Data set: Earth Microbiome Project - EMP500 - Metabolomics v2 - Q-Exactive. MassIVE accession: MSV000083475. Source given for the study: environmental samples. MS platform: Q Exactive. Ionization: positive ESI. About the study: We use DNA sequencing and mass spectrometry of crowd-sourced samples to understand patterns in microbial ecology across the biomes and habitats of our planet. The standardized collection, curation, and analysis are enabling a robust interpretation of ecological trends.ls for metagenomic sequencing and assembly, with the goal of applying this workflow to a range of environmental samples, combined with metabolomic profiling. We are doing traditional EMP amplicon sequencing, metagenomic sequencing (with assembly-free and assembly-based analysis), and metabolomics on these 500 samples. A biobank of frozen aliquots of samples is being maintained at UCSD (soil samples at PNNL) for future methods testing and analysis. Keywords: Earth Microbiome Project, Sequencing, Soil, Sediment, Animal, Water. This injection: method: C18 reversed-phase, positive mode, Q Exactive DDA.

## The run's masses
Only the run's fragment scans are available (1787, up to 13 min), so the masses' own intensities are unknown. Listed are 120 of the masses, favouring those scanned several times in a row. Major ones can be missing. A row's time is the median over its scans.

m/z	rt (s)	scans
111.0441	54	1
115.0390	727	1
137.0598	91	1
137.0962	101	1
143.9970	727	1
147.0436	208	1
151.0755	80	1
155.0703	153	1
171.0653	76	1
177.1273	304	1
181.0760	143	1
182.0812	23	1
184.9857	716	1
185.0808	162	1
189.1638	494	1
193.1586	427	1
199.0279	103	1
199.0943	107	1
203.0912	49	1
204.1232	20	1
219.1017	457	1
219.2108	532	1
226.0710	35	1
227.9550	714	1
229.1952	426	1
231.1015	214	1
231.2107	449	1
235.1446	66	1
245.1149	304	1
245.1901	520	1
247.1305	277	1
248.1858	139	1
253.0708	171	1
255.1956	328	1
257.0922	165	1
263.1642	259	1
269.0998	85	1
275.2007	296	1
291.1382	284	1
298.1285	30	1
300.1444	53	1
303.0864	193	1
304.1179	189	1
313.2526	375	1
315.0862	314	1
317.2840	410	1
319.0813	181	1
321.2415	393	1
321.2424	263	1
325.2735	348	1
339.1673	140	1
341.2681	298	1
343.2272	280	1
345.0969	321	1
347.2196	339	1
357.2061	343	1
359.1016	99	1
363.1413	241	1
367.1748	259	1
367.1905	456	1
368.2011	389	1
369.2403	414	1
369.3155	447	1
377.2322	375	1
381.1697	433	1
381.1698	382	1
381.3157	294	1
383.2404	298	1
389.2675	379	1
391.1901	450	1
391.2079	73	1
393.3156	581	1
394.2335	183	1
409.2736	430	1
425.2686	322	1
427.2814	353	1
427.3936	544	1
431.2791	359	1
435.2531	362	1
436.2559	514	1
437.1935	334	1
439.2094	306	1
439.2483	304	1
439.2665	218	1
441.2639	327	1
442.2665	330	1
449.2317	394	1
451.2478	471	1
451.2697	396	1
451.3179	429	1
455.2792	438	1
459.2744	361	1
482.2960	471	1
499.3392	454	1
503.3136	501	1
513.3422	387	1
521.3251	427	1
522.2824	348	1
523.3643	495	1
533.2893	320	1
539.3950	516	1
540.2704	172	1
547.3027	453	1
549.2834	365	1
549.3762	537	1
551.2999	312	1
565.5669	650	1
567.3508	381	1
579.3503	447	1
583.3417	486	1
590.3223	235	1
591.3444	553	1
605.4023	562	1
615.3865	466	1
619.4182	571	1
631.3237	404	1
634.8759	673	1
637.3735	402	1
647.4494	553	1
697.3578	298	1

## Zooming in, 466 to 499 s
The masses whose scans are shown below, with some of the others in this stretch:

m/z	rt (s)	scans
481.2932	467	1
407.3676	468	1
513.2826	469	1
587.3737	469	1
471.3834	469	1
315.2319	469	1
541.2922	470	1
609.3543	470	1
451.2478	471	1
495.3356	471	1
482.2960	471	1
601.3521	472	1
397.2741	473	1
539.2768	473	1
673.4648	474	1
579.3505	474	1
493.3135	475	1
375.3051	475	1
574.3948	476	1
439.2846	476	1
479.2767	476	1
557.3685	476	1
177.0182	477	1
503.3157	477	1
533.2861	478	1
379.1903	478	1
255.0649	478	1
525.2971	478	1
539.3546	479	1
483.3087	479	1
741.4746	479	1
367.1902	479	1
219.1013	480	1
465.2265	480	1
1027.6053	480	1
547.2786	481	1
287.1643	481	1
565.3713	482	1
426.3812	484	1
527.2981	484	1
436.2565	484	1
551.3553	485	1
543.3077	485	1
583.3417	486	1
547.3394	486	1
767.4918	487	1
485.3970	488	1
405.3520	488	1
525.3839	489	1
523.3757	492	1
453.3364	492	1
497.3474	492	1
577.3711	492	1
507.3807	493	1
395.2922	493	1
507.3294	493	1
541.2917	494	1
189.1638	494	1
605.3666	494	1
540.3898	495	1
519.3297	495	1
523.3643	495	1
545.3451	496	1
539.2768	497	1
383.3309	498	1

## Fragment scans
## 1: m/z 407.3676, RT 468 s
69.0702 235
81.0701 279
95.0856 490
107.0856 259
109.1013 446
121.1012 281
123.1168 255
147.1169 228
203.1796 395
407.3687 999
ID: Composition C30H47+; not identified further. (p = 0.97).
Peaks:
m/z 69.0702 C5H9+
m/z 81.0701 C6H9+
m/z 95.0856 C7H11+
m/z 107.0856 C8H11+
m/z 109.1013 C8H13+
m/z 123.1168 C9H15+
m/z 147.1169 C11H15+
m/z 203.1796 C15H23+
m/z 407.3687 precursor

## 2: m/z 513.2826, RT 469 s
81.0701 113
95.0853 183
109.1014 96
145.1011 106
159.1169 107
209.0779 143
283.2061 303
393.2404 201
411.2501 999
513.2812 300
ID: Ion C28H42NaO7+, likely [M+Na]+ of C28H42O7; structure open. (p = 0.98).
Peaks:
m/z 81.0701 C6H9+
m/z 95.0853 C7H11+
m/z 109.1014 C8H13+
m/z 145.1011 C11H13+
m/z 159.1169 C12H15+
m/z 209.0779 C9H14NaO4+
m/z 283.2061 C20H27O+
m/z 393.2404 C24H34NaO3+ loss of C4H8O4
m/z 411.2501 C24H36NaO4+ loss of C4H6O3
m/z 513.2812 precursor
Ranked candidates for C28H42O7 [M+Na]+:
C=CC(=C)CCC1(C)C(C)CCC23C(OC(C)=O)OC(OC(C)=O)C2CC(OC(=O)C(C)C)CC13, p=19%
other, p=81%

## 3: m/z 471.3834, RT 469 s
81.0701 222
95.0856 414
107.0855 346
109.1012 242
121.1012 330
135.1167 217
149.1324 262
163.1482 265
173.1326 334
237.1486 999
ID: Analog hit: Dipterocarpol | CC(C)=CCCC(C)(O)C1CCC2(C)C1CCC1C3(C)CCC(=O)C(C)(C)C3CCC12C | [M+H-H2O]+ | delta +46.0055 | +CH2O2. Ion formula C31H51O3+. The link is tentative.
Peaks:
m/z 81.0701 C6H9+
m/z 95.0856 C7H11+
m/z 107.0855 C8H11+
m/z 109.1012 C8H13+
m/z 149.1324 C11H17+
m/z 163.1482 C12H19+
m/z 173.1326 C13H17+

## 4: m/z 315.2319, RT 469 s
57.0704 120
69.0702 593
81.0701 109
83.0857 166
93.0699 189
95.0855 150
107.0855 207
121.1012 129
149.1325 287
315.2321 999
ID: Composition C21H31O2+; not identified further. (p = 1.00).
Peaks:
m/z 57.0704 C4H9+
m/z 69.0702 C5H9+
m/z 81.0701 C6H9+
m/z 83.0857 C6H11+
m/z 93.0699 C7H9+
m/z 95.0855 C7H11+
m/z 107.0855 C8H11+
m/z 149.1325 C11H17+ loss of C10H14O2
m/z 315.2321 precursor

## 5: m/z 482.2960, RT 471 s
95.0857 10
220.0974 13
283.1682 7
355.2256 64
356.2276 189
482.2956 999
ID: Ion formula probably C28H42NaO5+. The selected precursor is its M+1 isotope peak.

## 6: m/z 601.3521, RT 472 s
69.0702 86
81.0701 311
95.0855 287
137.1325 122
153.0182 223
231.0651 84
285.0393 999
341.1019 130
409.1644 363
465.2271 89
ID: Ion C38H49O6+, likely [M+H]+ of C38H48O6; structure open. (p = 0.83).
Peaks:
m/z 69.0702 C5H9+
m/z 81.0701 C6H9+
m/z 95.0855 C7H11+
m/z 137.1325 C10H17+
m/z 153.0182 C7H5O4+
m/z 231.0651 C13H11O4+
m/z 285.0393 C15H9O6+
m/z 341.1019 C19H17O6+
m/z 409.1644 C24H25O6+ loss of C14H24
m/z 465.2271 C28H33O6+ loss of C10H16

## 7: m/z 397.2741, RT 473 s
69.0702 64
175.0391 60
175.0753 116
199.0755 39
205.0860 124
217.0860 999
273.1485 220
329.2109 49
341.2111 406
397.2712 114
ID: Composition C26H37O3+; not identified further. (p = 1.00).
Peaks:
m/z 69.0702 C5H9+
m/z 175.0391 C10H7O3+
m/z 175.0753 C11H11O2+
m/z 205.0860 C12H13O3+ loss of C14H24
m/z 217.0860 C13H13O3+ loss of C13H24
m/z 273.1485 C17H21O3+ loss of C9H16
m/z 329.2109 C21H29O3+ loss of C5H8
m/z 341.2111 C22H29O3+ loss of C4H8
m/z 397.2712 precursor

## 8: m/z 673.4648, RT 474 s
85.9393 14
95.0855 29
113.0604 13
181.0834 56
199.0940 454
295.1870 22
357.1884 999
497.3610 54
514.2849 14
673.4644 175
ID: Candidate ion formulas, none certain: C38H66NaO8+ 0.71. The first would be C38H66O8 as [M+Na]+. If C38H66NaO8+: peaks explained: 497.3610 C30H50NaO4+, 357.1884 C16H30NaO7+, 199.0940 C8H16NaO4+, 181.0834 C8H14NaO3+.

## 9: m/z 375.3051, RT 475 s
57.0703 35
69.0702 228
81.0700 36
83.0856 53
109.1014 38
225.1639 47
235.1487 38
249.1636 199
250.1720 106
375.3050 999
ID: Composition C28H39+; not identified further. (p = 1.00).
Peaks:
m/z 57.0703 C4H9+
m/z 69.0702 C5H9+
m/z 81.0700 C6H9+
m/z 83.0856 C6H11+
m/z 109.1014 C8H13+
m/z 225.1639 C17H21+ loss of C11H18
m/z 235.1487 C18H19+ loss of C10H20
m/z 249.1636 C19H21+ loss of C9H18
m/z 250.1720 C19H22+•
m/z 375.3050 precursor

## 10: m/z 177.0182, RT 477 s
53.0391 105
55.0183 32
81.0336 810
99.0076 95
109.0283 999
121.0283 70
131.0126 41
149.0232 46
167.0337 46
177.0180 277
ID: Composition C9H5O4+; not identified further. (p = 0.99).
Peaks:
m/z 121.0283 C7H5O2+ loss of C2O2
m/z 149.0232 C8H5O3+ loss of CO
m/z 177.0180 precursor

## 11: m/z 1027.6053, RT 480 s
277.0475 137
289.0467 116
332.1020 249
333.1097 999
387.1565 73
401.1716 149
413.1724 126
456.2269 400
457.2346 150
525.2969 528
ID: Ion C66H84NaO8+, likely [2M+Na]+ of C33H42O4; structure open. Another ion of the same compound would help confirm this. (p = 0.76).
Peaks:
m/z 277.0475 C15H10NaO4+
m/z 289.0467 C16H10NaO4+
m/z 332.1020 C19H17NaO4+•
m/z 333.1097 C19H18NaO4+
m/z 387.1565 C23H24NaO4+
m/z 401.1716 C24H26NaO4+
m/z 413.1724 C25H26NaO4+
m/z 456.2269 C28H33NaO4+•
m/z 457.2346 C28H34NaO4+

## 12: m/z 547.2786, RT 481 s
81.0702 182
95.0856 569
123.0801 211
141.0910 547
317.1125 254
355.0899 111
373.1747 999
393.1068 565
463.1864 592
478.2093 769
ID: Elutes with scan 11, and together they fit one molecule, C33H42O4, as [2M+Na]+ there and [M+2Na-H]+ here. Going by this scan only: Small ions: 141.0910 C8H13O2+, 123.0801 C8H11O+, 95.0856 C7H11+, 81.0702 C6H9+.

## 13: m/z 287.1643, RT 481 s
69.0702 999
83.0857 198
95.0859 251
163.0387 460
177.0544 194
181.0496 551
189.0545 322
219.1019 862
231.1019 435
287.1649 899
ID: Composition C18H23O3+; not identified further. (p = 0.99).
Peaks:
m/z 69.0702 C5H9+
m/z 83.0857 C6H11+
m/z 95.0859 C7H11+ loss of C11H12O3
m/z 163.0387 C9H7O3+ loss of C9H16
m/z 177.0544 C10H9O3+ loss of C8H14
m/z 189.0545 C11H9O3+ loss of C7H14
m/z 219.1019 C13H15O3+ loss of C5H8
m/z 231.1019 C14H15O3+ loss of C4H8
m/z 287.1649 precursor

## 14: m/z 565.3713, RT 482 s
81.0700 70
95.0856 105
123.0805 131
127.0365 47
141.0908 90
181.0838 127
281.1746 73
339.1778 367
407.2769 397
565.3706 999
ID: Ion C30H54NaO8+, likely [M+Na]+ of C30H54O8; structure open. (p = 0.90).
Peaks:
m/z 81.0700 C6H9+
m/z 95.0856 C7H11+
m/z 123.0805 C8H11O+
m/z 127.0365 C4H8NaO3+
m/z 141.0908 C8H13O2+
m/z 181.0838 C8H14NaO3+
m/z 281.1746 C16H25O4+
m/z 339.1778 C16H28NaO6+
m/z 407.2769 C22H40NaO5+ loss of C8H14O3
m/z 565.3706 precursor

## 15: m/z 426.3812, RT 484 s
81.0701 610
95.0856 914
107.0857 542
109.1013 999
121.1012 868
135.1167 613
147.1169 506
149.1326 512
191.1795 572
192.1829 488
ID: Ion formula probably C30H49O+. The selected precursor is its M+1 isotope peak. (p = 0.89)

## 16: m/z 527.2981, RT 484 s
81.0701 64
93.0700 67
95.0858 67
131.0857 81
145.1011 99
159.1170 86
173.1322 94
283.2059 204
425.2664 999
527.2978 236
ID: Ion C29H44NaO7+, likely [M+Na]+ of C29H44O7; structure open. A better scan would help confirm this. (p = 0.82).
Peaks:
m/z 81.0701 C6H9+
m/z 93.0700 C7H9+
m/z 95.0858 C7H11+
m/z 131.0857 C10H11+
m/z 145.1011 C11H13+
m/z 159.1170 C12H15+
m/z 173.1322 C13H17+
m/z 283.2059 C20H27O+
m/z 425.2664 C25H38NaO4+ loss of C4H6O3
m/z 527.2978 precursor

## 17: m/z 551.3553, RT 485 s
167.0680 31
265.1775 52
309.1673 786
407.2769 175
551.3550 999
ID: Ion C29H52NaO8+, likely [M+Na]+ of C29H52O8; structure open. (p = 0.96).
Peaks:
m/z 265.1775 C14H26NaO3+
m/z 309.1673 C15H26NaO5+
m/z 407.2769 C22H40NaO5+ loss of C7H12O3
m/z 551.3550 precursor

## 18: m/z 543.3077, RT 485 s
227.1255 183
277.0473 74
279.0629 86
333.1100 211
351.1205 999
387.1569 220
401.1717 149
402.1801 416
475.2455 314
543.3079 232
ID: Neutral losses: C5H8 to 475.2455.

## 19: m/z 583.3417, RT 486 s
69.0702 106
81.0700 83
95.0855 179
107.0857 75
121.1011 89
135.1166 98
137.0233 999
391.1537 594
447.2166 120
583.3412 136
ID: Ion formula probably C38H47O5+. (p = 0.79).
Peaks:
m/z 69.0702 C5H9+
m/z 81.0700 C6H9+
m/z 95.0855 C7H11+
m/z 107.0857 C8H11+
m/z 137.0233 C7H5O3+
m/z 391.1537 C24H23O5+ loss of C14H24
m/z 447.2166 C28H31O5+ loss of C10H16
m/z 583.3412 precursor

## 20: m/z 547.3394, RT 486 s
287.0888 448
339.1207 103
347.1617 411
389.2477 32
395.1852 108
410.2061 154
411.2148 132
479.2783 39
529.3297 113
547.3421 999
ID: Ion C28H52O8P+, likely [M+H]+ of C28H51O8P; structure open. A better scan would help confirm this. (p = 0.76).
Peaks:
m/z 287.0888 C9H20O8P+
m/z 339.1207 C13H24O8P+
m/z 347.1617 C16H28O6P+
m/z 411.2148 C18H36O8P+ loss of C10H16
m/z 479.2783 C23H44O8P+ loss of C5H8
m/z 529.3297 C28H50O7P+ loss of H2O
m/z 547.3421 precursor

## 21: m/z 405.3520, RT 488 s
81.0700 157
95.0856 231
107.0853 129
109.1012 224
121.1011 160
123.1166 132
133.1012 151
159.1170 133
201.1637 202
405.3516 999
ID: Composition C30H45+; not identified further. (p = 0.98).
Peaks:
m/z 81.0700 C6H9+
m/z 95.0856 C7H11+
m/z 107.0853 C8H11+
m/z 109.1012 C8H13+
m/z 123.1166 C9H15+
m/z 159.1170 C12H15+
m/z 201.1637 C15H21+
m/z 405.3516 precursor

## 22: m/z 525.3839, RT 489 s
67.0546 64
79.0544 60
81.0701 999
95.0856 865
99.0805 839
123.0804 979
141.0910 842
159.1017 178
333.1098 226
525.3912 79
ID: Small ions: 159.1017 C8H15O3+, 141.0910 C8H13O2+, 123.0804 C8H11O+, 99.0805 C6H11O+, 95.0856 C7H11+, 81.0701 C6H9+, 79.0544 C6H7+, 67.0546 C5H7+.

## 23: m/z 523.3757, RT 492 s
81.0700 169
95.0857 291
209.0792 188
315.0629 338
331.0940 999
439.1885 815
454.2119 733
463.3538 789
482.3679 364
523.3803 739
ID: Neutral losses: C2H4O2 to 463.3538. Small ions: 95.0857 C7H11+, 81.0700 C6H9+.

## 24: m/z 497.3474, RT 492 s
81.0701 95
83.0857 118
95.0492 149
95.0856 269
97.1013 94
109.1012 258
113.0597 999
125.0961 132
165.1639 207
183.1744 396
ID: Composition C28H49O7+; not identified further. (p = 0.92).
Peaks:
m/z 81.0701 C6H9+
m/z 83.0857 C6H11+
m/z 95.0492 C6H7O+
m/z 95.0856 C7H11+
m/z 97.1013 C7H13+
m/z 109.1012 C8H13+
m/z 113.0597 C6H9O2+
m/z 125.0961 C8H13O+
m/z 165.1639 C12H21+
m/z 183.1744 C12H23O+

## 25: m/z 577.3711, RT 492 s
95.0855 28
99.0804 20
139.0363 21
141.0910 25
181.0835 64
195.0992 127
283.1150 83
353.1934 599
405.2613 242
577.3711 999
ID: Ion formula probably C31H54NaO8+. (p = 0.70).
Peaks:
m/z 95.0855 C7H11+
m/z 141.0910 C8H13O2+
m/z 181.0835 C8H14NaO3+
m/z 195.0992 C9H16NaO3+
m/z 283.1150 C12H20NaO6+
m/z 353.1934 C17H30NaO6+
m/z 405.2613 C22H38NaO5+ loss of C9H16O3
m/z 577.3711 precursor

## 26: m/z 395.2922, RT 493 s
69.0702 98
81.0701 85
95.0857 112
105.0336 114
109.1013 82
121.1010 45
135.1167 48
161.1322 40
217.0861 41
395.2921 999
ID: Small ions: 161.1322 C12H17+, 109.1013 C8H13+, 95.0857 C7H11+, 81.0701 C6H9+, 69.0702 C5H9+. Candidate ion formulas, none certain: C20H44O5P+ 0.15.

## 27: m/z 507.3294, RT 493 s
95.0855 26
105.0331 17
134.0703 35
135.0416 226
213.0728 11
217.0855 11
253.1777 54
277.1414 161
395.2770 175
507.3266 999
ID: Ion C27H48NaO7+, likely [M+Na]+ of C27H48O7; structure open. (p = 0.78).
Peaks:
m/z 95.0855 C7H11+
m/z 105.0331 C7H5O+
m/z 135.0416 C6H8NaO2+
m/z 213.0728 C8H14NaO5+
m/z 217.0855 C13H13O3+
m/z 253.1777 C13H26NaO3+
m/z 277.1414 C14H22NaO4+
m/z 395.2770 C21H40NaO5+ loss of C6H8O2
m/z 507.3266 precursor

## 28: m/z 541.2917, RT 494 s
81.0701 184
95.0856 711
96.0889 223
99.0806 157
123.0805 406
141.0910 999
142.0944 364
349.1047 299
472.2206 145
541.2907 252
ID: Small ions: 141.0910 C8H13O2+, 123.0805 C8H11O+, 99.0806 C6H11O+, 95.0856 C7H11+, 81.0701 C6H9+. Candidate ion formulas, none certain: C28H46O8P+ 0.10.

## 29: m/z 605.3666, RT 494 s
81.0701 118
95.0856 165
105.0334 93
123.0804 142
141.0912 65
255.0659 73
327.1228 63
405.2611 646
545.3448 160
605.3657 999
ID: Ion C32H54NaO9+, likely [M+Na]+ of C32H54O9; structure open. Another ion of the same compound would help confirm this. (p = 0.80).
Peaks:
m/z 81.0701 C6H9+
m/z 95.0856 C7H11+
m/z 105.0334 C7H5O+
m/z 123.0804 C8H11O+
m/z 141.0912 C8H13O2+
m/z 255.0659 C15H11O4+
m/z 327.1228 C19H19O5+
m/z 405.2611 C22H38NaO5+
m/z 545.3448 C30H50NaO7+ loss of C2H4O2
m/z 605.3657 precursor

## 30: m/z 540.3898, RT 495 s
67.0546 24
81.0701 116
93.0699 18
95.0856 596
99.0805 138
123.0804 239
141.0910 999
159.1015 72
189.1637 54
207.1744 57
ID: Ion formula probably C30H54NO7+. (p = 0.77).
Peaks:
m/z 81.0701 C6H9+
m/z 95.0856 C7H11+
m/z 99.0805 C6H11O+
m/z 123.0804 C8H11O+
m/z 141.0910 C8H13O2+
m/z 159.1015 C8H15O3+
m/z 189.1637 C14H21+
m/z 207.1744 C14H23O+

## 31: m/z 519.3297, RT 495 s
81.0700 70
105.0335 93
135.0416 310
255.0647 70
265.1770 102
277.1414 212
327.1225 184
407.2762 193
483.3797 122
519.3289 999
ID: Ion formula probably C28H48NaO7+. Another ion of the same compound would help confirm this. (p = 0.78).
Peaks:
m/z 81.0700 C6H9+
m/z 105.0335 C7H5O+
m/z 135.0416 C6H8NaO2+
m/z 265.1770 C14H26NaO3+
m/z 277.1414 C14H22NaO4+
m/z 407.2762 C22H40NaO5+ loss of C6H8O2
m/z 519.3289 precursor

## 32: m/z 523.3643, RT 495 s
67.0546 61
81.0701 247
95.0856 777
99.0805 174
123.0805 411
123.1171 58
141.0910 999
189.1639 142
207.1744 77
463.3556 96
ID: Ion formula probably C30H51O7+. (p = 0.70).
Peaks:
m/z 67.0546 C5H7+
m/z 81.0701 C6H9+
m/z 95.0856 C7H11+
m/z 99.0805 C6H11O+
m/z 123.0805 C8H11O+
m/z 123.1171 C9H15+
m/z 141.0910 C8H13O2+
m/z 189.1639 C14H21+
m/z 207.1744 C14H23O+

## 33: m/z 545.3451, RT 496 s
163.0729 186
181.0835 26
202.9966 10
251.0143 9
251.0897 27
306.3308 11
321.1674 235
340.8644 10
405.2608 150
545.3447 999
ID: Ion C30H50NaO7+, likely [M+Na]+ of C30H50O7; structure open. (p = 0.92).
Peaks:
m/z 163.0729 C8H12NaO2+
m/z 181.0835 C8H14NaO3+
m/z 251.0897 C11H16NaO5+
m/z 321.1674 C16H26NaO5+
m/z 405.2608 C22H38NaO5+ loss of C8H12O2
m/z 545.3447 precursor
Ranked candidates for C30H50O7 [M+Na]+:
nahuoic acid A, CC(=CC1C(C(C)=CCC(O)CC(O)C(C)C(O)C(C)C)C(C)=CC2(C)C(O)CC(O)C(C)C12)C(=O)O, p=7%
CCC(OC)C(C)C1OC1C(O)C(C)C=CC=C(C)C1OC(=O)CC(O)CCC(C)(O)C(C)C=CC1C, p=4%
CCC(=O)CCCC1OC(=O)C=CC=CCC(O)CC(O)C(C)(O)C(O)C(C)CC(C)=CC(C)CC1C (in silico), p=3%
other, p=86%

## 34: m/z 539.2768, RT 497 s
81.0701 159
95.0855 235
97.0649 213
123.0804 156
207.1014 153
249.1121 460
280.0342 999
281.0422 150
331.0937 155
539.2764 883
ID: Composition C33H40NaO5+; not identified further. Another ion of the same compound would help confirm this. (p = 0.91).
Peaks:
m/z 81.0701 C6H9+
m/z 95.0855 C7H11+
m/z 97.0649 C6H9O+
m/z 123.0804 C8H11O+
m/z 207.1014 C12H15O3+
m/z 249.1121 C14H17O4+
m/z 280.0342 C14H9NaO5+•
m/z 281.0422 C14H10NaO5+
m/z 331.0937 C19H16NaO4+
m/z 539.2764 precursor

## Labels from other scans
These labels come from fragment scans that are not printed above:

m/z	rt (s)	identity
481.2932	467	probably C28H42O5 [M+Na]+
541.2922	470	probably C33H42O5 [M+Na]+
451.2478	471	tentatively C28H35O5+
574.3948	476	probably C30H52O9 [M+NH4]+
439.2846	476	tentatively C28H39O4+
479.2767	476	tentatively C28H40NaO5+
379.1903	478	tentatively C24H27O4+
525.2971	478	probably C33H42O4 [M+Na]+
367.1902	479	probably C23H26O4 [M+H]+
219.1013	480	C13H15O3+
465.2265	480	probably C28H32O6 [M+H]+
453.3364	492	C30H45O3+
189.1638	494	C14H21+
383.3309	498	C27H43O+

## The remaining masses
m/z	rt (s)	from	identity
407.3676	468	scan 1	C30H47+
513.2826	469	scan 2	probably C28H42O7 [M+Na]+
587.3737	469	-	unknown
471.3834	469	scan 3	C31H51O3+
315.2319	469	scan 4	C21H31O2+
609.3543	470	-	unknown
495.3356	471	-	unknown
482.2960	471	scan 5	perhaps an isotope peak of C28H42NaO5+
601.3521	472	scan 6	probably C38H48O6 [M+H]+
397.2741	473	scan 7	C26H37O3+
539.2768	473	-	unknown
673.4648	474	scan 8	unknown
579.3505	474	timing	probably [M+Na]+ of the molecule that gives 574.3948 (C30H52O9)
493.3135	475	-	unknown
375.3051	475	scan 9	C28H39+
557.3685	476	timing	probably [M+H]+ of the molecule that gives 574.3948 (C30H52O9)
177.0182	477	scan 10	C9H5O4+
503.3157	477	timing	probably [M+H]+ of the molecule that gives 525.2971 (C33H42O4)
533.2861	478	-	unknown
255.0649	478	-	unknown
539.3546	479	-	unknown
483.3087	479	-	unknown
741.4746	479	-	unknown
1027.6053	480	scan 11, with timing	probably [2M+Na]+ of the molecule that gives 525.2971 (C33H42O4)
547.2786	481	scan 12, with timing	probably [M+2Na-H]+ of the molecule that gives 525.2971 (C33H42O4)
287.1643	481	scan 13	C18H23O3+
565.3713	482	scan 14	probably C30H54O8 [M+Na]+
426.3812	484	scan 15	perhaps an isotope peak of C30H49O+
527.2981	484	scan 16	probably C29H44O7 [M+Na]+
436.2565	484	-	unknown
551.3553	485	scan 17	probably C29H52O8 [M+Na]+
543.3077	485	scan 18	unknown
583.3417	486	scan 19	tentatively C38H47O5+
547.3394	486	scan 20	probably C28H51O8P [M+H]+
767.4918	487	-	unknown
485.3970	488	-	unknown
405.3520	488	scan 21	C30H45+
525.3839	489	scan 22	unknown
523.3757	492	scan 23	unknown
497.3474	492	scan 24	C28H49O7+
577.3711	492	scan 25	tentatively C31H54NaO8+
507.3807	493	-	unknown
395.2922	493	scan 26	unknown
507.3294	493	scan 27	probably C27H48O7 [M+Na]+
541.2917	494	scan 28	unknown
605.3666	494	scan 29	probably C32H54O9 [M+Na]+
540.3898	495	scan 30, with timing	probably [M+NH4]+ of the molecule that gives 545.3451 (C30H50O7)
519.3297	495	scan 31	tentatively C28H48NaO7+
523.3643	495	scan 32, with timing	probably [M+H]+ of the molecule that gives 545.3451 (C30H50O7)
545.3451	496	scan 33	probably C30H50O7 [M+Na]+
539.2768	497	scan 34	probably C33H40NaO5+

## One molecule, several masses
- At 476 s, 3 masses probably come from one molecule, C30H52O9: 574.3948 [M+NH4]+, 557.3685 [M+H]+ and 579.3505 [M+Na]+.
- At 478 s, 4 masses probably come from one molecule, C33H42O4: 525.2971 [M+Na]+, 503.3157 [M+H]+, 547.2786 [M+2Na-H]+ and 1027.6053 [2M+Na]+.
- At 496 s, 3 masses probably come from one molecule, C30H50O7: 545.3451 [M+Na]+, 523.3643 [M+H]+ and 540.3898 [M+NH4]+.